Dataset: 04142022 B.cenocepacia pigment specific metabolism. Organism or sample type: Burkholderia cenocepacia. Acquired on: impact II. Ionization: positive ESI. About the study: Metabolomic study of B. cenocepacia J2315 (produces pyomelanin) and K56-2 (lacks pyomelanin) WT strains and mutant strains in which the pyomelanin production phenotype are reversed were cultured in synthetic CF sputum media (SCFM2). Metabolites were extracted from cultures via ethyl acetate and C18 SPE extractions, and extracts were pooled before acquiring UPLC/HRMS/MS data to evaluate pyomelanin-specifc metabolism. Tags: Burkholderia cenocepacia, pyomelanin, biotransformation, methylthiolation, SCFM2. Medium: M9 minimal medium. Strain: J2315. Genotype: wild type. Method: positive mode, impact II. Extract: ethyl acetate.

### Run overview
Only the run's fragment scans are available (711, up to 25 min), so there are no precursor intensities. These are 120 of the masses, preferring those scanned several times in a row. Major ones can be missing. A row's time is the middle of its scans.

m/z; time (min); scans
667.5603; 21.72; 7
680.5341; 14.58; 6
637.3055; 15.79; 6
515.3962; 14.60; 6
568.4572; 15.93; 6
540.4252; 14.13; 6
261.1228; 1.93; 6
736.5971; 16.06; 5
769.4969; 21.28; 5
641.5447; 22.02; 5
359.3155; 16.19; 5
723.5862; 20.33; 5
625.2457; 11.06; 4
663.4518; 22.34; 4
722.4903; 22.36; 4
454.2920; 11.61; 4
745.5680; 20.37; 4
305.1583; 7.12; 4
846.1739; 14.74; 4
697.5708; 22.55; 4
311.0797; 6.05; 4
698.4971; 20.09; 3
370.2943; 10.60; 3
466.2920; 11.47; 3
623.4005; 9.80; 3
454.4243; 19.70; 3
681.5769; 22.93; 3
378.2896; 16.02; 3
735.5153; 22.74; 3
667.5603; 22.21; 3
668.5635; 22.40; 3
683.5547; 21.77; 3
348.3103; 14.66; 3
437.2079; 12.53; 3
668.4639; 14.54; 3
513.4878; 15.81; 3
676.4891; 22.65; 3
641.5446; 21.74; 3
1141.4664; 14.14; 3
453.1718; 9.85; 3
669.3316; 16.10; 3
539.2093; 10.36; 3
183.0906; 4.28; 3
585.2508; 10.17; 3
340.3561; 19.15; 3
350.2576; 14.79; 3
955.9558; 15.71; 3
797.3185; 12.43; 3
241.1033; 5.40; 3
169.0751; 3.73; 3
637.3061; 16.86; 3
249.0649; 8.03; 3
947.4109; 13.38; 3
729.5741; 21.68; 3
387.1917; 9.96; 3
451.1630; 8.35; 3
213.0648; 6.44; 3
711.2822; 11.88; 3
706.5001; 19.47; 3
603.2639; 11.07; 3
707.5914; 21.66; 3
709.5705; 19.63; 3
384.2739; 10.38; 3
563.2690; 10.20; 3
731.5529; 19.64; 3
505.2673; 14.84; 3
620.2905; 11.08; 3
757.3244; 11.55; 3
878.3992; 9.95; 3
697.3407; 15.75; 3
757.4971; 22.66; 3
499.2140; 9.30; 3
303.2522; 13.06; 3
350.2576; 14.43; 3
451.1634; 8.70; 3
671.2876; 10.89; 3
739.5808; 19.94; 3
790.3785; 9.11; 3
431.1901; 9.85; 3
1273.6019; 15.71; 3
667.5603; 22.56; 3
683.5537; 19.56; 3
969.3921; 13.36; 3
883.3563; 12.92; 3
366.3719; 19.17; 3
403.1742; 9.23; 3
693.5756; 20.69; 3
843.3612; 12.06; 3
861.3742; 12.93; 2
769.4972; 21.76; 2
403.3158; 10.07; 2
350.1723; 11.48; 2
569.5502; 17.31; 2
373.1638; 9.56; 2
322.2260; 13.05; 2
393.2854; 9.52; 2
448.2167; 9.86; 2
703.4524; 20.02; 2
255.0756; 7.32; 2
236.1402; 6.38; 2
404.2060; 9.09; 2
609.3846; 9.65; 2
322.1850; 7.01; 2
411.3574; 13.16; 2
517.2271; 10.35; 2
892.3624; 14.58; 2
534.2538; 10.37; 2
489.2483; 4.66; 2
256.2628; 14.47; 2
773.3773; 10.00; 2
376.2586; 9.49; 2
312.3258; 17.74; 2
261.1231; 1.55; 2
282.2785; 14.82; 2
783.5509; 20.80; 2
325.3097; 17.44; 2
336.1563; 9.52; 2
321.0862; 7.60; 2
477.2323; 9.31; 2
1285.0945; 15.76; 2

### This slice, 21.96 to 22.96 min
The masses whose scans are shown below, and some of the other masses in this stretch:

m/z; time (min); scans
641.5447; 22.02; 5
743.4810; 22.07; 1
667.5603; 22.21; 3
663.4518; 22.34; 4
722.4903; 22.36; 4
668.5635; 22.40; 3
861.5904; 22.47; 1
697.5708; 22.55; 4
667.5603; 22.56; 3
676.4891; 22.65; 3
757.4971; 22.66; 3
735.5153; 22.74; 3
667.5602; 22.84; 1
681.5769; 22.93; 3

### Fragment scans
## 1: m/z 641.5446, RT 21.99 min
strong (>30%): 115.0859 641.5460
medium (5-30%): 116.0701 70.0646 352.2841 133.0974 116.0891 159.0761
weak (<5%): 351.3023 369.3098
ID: C37H73N2O6+; most likely C37H72N2O6 as [M+H]+. No structure assigned. Likely class: Carboxylic acids and derivatives.
Annotated peaks: 70.0646 C4H8N+; 115.0859 C5H11N2O+; 116.0701 C5H10NO2+; 133.0974 C5H13N2O2+; 159.0761 C6H11N2O3+; 351.3023 C26H39+; 352.2841 C21H38NO3+; 369.3098 C21H41N2O3+; 641.5460 C37H73N2O6+ (precursor)

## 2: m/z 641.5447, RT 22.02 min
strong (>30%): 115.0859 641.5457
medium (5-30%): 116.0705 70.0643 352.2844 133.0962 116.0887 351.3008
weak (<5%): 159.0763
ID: C37H73N2O6+; most likely C37H72N2O6 as [M+H]+. No structure assigned. Likely class: Carboxylic acids and derivatives.
Annotated peaks: 70.0643 C4H8N+; 115.0859 C5H11N2O+; 116.0705 C5H10NO2+; 133.0962 C5H13N2O2+; 159.0763 C6H11N2O3+; 351.3008 C21H39N2O2+; 352.2844 C21H38NO3+; 641.5457 C37H73N2O6+ (precursor)

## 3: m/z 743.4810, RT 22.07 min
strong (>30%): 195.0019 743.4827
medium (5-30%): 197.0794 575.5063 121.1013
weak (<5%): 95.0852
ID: Ion formula probably C38H73NaO10P+.
Annotated peaks: 95.0852 C7H11+; 121.1013 C9H13+; 195.0019 C3H9NaO6P+; 197.0794 C10H13O4+; 743.4827 C38H73NaO10P+ (precursor)

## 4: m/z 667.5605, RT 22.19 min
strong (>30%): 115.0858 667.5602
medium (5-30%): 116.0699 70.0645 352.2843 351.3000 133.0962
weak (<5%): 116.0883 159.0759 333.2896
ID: C39H75N2O6+; most likely C39H74N2O6 as [M+H]+. No structure assigned. Likely class: Carboxylic acids and derivatives.
Annotated peaks: 70.0645 C4H8N+; 115.0858 C5H11N2O+; 116.0699 C5H10NO2+; 133.0962 C5H13N2O2+; 159.0759 C6H11N2O3+; 333.2896 C21H37N2O+; 351.3000 C21H39N2O2+; 352.2843 C21H38NO3+; 667.5602 C39H75N2O6+ (precursor)
Candidates for C39H74N2O6 [M+H]+, with the chance of each: CCCCCCC=CCCCCCCCC(O)CC(=O)OC(CCCCCCCCCCCCC)CC(=O)NC(CCCN)C(=O)O (in silico): 0.11; something else: 0.89

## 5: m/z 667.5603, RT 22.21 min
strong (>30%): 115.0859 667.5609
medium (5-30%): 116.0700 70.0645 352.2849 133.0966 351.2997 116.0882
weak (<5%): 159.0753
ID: C39H75N2O6+; most likely C39H74N2O6 as [M+H]+. No structure assigned. Likely class: Carboxylic acids and derivatives.
Annotated peaks: 70.0645 C4H8N+; 115.0859 C5H11N2O+; 116.0700 C5H10NO2+; 133.0966 C5H13N2O2+; 159.0753 C6H11N2O3+; 351.2997 C21H39N2O2+; 352.2849 C21H38NO3+; 667.5609 C39H75N2O6+ (precursor)
Candidates for C39H74N2O6 [M+H]+, with the chance of each: CCCCCCC=CCCCCCCCC(O)CC(=O)OC(CCCCCCCCCCCCC)CC(=O)NC(CCCN)C(=O)O (in silico): 0.11; something else: 0.89

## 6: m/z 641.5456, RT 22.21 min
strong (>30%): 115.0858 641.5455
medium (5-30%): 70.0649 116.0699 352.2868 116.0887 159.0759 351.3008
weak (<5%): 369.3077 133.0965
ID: C37H73N2O6+; most likely C37H72N2O6 as [M+H]+. No structure assigned. Likely class: Carboxylic acids and derivatives.
Annotated peaks: 70.0649 C4H8N+; 115.0858 C5H11N2O+; 116.0699 C5H10NO2+; 133.0965 C5H13N2O2+; 159.0759 C6H11N2O3+; 351.3008 C21H39N2O2+; 352.2868 C24H36N2+•; 369.3077 C21H41N2O3+; 641.5455 C37H73N2O6+ (precursor)

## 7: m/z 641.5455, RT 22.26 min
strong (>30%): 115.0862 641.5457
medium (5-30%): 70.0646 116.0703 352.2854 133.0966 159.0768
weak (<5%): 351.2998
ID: C37H73N2O6+; most likely C37H72N2O6 as [M+H]+. No structure assigned. Likely class: Carboxylic acids and derivatives.
Annotated peaks: 70.0646 C4H8N+; 115.0862 C5H11N2O+; 116.0703 C5H10NO2+; 133.0966 C5H13N2O2+; 159.0768 C6H11N2O3+; 351.2998 C21H39N2O2+; 352.2854 C21H38NO3+; 641.5457 C37H73N2O6+ (precursor)

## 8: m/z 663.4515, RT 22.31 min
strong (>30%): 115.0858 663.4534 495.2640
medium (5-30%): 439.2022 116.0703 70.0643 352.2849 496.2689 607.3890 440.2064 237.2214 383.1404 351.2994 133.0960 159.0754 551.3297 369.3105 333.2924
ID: Neutral losses: C4H8 to 607.3890. Small ions: 159.0754 C6H11N2O3+, 133.0960 C5H13N2O2+, 116.0703 C5H10NO2+, 115.0858 C5H11N2O+, 70.0643 C4H8N+. Possible markers: 70.0643 (proline immonium).

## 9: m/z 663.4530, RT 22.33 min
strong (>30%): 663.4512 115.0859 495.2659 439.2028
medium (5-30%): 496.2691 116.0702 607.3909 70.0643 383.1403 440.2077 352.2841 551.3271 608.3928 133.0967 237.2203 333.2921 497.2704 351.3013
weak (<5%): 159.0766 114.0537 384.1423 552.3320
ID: Neutral losses: C4H8 to 607.3909. Small ions: 116.0702 C5H10NO2+, 115.0859 C5H11N2O+, 70.0643 C4H8N+. Possible markers: 70.0643 (proline immonium).

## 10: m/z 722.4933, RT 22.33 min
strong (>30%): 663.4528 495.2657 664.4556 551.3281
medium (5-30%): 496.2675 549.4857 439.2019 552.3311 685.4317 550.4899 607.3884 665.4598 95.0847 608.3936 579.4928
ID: Ion formula probably C44H69NO5P+.
Annotated peaks: 95.0847 C7H11+; 439.2019 C26H32O4P+; 495.2657 C30H40O4P+; 551.3281 C34H48O4P+; 607.3884 C38H56O4P+; 663.4528 C42H64O4P+

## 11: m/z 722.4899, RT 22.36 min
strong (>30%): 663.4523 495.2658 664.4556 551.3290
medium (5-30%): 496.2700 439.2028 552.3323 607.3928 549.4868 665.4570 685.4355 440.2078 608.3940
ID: Ion formula probably C44H69NO5P+.
Annotated peaks: 439.2028 C26H32O4P+; 495.2658 C30H40O4P+; 551.3290 C34H48O4P+; 663.4523 C42H64O4P+

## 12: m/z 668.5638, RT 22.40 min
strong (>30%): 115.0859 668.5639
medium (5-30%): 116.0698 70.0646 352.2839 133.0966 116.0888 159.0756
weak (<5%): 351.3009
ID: C39H75N2O6+; most likely C39H74N2O6 as [M+H]+. No structure assigned. Likely class: Carboxylic acids and derivatives. What was isolated is the M+1 isotope of that ion.

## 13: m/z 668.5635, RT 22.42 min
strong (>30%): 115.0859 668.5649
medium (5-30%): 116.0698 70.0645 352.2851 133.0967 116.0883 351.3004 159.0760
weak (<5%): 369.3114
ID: C39H75N2O6+; most likely C39H74N2O6 as [M+H]+. No structure assigned. Likely class: Carboxylic acids and derivatives. What was isolated is the M+1 isotope of that ion.

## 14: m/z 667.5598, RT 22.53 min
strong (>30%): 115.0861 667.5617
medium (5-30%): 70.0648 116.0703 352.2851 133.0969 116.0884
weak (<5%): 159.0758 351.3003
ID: Ion formula probably C39H75N2O6+. Likely class: Carboxylic acids and derivatives.
Annotated peaks: 70.0648 C4H8N+; 115.0861 C5H11N2O+; 116.0703 C5H10NO2+; 133.0969 C5H13N2O2+; 159.0758 C6H11N2O3+; 351.3003 C21H39N2O2+; 352.2851 C21H38NO3+; 667.5617 C39H75N2O6+ (precursor)

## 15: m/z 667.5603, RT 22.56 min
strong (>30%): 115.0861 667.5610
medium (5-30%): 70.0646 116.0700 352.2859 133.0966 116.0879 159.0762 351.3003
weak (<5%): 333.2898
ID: C39H75N2O6+; most likely C39H74N2O6 as [M+H]+. No structure assigned. Likely class: Carboxylic acids and derivatives.
Annotated peaks: 70.0646 C4H8N+; 115.0861 C5H11N2O+; 116.0700 C5H10NO2+; 133.0966 C5H13N2O2+; 159.0762 C6H11N2O3+; 333.2898 C21H37N2O+; 351.3003 C21H39N2O2+; 667.5610 C39H75N2O6+ (precursor)
Candidates for C39H74N2O6 [M+H]+, with the chance of each: CCCCCCC=CCCCCCCCC(O)CC(=O)OC(CCCCCCCCCCCCC)CC(=O)NC(CCCN)C(=O)O (in silico): 0.11; something else: 0.89

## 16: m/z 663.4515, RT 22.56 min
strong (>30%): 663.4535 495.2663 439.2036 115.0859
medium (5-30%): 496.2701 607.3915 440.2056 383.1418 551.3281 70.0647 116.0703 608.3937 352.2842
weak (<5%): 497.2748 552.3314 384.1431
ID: Neutral losses: C4H8 to 607.3915. Small ions: 116.0703 C5H10NO2+, 115.0859 C5H11N2O+, 70.0647 C4H8N+.

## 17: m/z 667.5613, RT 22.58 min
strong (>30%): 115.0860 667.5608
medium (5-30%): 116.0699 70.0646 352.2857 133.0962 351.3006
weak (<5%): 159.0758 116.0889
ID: Ion formula probably C39H75N2O6+. Likely class: Carboxylic acids and derivatives.
Annotated peaks: 70.0646 C4H8N+; 115.0860 C5H11N2O+; 116.0699 C5H10NO2+; 133.0962 C5H13N2O2+; 159.0758 C6H11N2O3+; 351.3006 C21H39N2O2+; 667.5608 C39H75N2O6+ (precursor)

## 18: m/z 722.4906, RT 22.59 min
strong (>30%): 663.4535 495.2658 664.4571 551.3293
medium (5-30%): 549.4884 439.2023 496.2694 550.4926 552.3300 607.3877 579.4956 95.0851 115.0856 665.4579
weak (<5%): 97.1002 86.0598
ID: Small ions: 115.0856 C5H11N2O+, 95.0851 C7H11+.

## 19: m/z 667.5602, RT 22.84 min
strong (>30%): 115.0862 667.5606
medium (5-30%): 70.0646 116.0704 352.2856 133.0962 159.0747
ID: Ion formula probably C39H75N2O6+. Likely class: Carboxylic acids and derivatives.
Annotated peaks: 70.0646 C4H8N+; 115.0862 C5H11N2O+; 116.0704 C5H10NO2+; 133.0962 C5H13N2O2+; 667.5606 C39H75N2O6+ (precursor)

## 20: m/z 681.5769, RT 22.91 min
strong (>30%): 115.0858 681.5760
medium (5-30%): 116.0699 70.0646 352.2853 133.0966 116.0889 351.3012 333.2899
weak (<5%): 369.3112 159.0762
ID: Tentatively CCCCCCCCCCCCCC(CC(=O)NC(CCCN)C(=O)O)OC(=O)CC(O)CCCCCCCC1CC1CCCCCC or a related isomer (C40H76N2O6, [M+H]+).
Annotated peaks: 70.0646 C4H8N+; 115.0858 C5H11N2O+; 116.0699 C5H10NO2+; 133.0966 C5H13N2O2+; 159.0762 C6H11N2O3+; 333.2899 C21H37N2O+; 352.2853 C21H38NO3+; 369.3112 C21H41N2O3+; 681.5760 C40H77N2O6+ (precursor)

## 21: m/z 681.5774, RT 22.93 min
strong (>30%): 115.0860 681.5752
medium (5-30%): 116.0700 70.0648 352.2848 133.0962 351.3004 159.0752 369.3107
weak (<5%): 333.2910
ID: Tentatively CCCCCCCCCCCCCC(CC(=O)NC(CCCN)C(=O)O)OC(=O)CC(O)CCCCCCCC1CC1CCCCCC or a related isomer (C40H76N2O6, [M+H]+). Likely class: Carboxylic acids and derivatives.
Annotated peaks: 70.0648 C4H8N+; 115.0860 C5H11N2O+; 116.0700 C5H10NO2+; 133.0962 C5H13N2O2+; 159.0752 C6H11N2O3+; 333.2910 C21H37N2O+; 351.3004 C21H39N2O2+; 352.2848 C21H38NO3+; 369.3107 C21H41N2O3+; 681.5752 C40H77N2O6+ (precursor)

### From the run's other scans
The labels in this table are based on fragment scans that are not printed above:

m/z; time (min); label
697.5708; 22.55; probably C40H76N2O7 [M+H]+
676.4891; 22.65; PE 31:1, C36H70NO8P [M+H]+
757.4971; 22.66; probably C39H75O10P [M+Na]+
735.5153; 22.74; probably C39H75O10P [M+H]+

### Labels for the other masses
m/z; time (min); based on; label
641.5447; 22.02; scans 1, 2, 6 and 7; probably C37H72N2O6 [M+H]+
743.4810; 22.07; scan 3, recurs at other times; tentatively C38H73NaO10P+ (perhaps background, or a peak's tail)
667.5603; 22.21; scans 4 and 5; probably C39H74N2O6 [M+H]+
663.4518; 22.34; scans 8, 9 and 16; unlabelled
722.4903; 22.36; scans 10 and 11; tentatively C44H69NO5P+
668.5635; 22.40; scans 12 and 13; perhaps an isotope peak of C39H75N2O6+
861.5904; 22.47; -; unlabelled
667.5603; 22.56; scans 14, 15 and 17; probably C39H74N2O6 [M+H]+
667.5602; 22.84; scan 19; tentatively C39H75N2O6+
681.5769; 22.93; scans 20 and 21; tentatively CCCCCCCCCCCCCC(CC(=O)NC(CCCN)C(=O)O)OC(=O)CC(O)CCCCCCCC1CC1CCCCCC or an isomer, C40H76N2O6 [M+H]+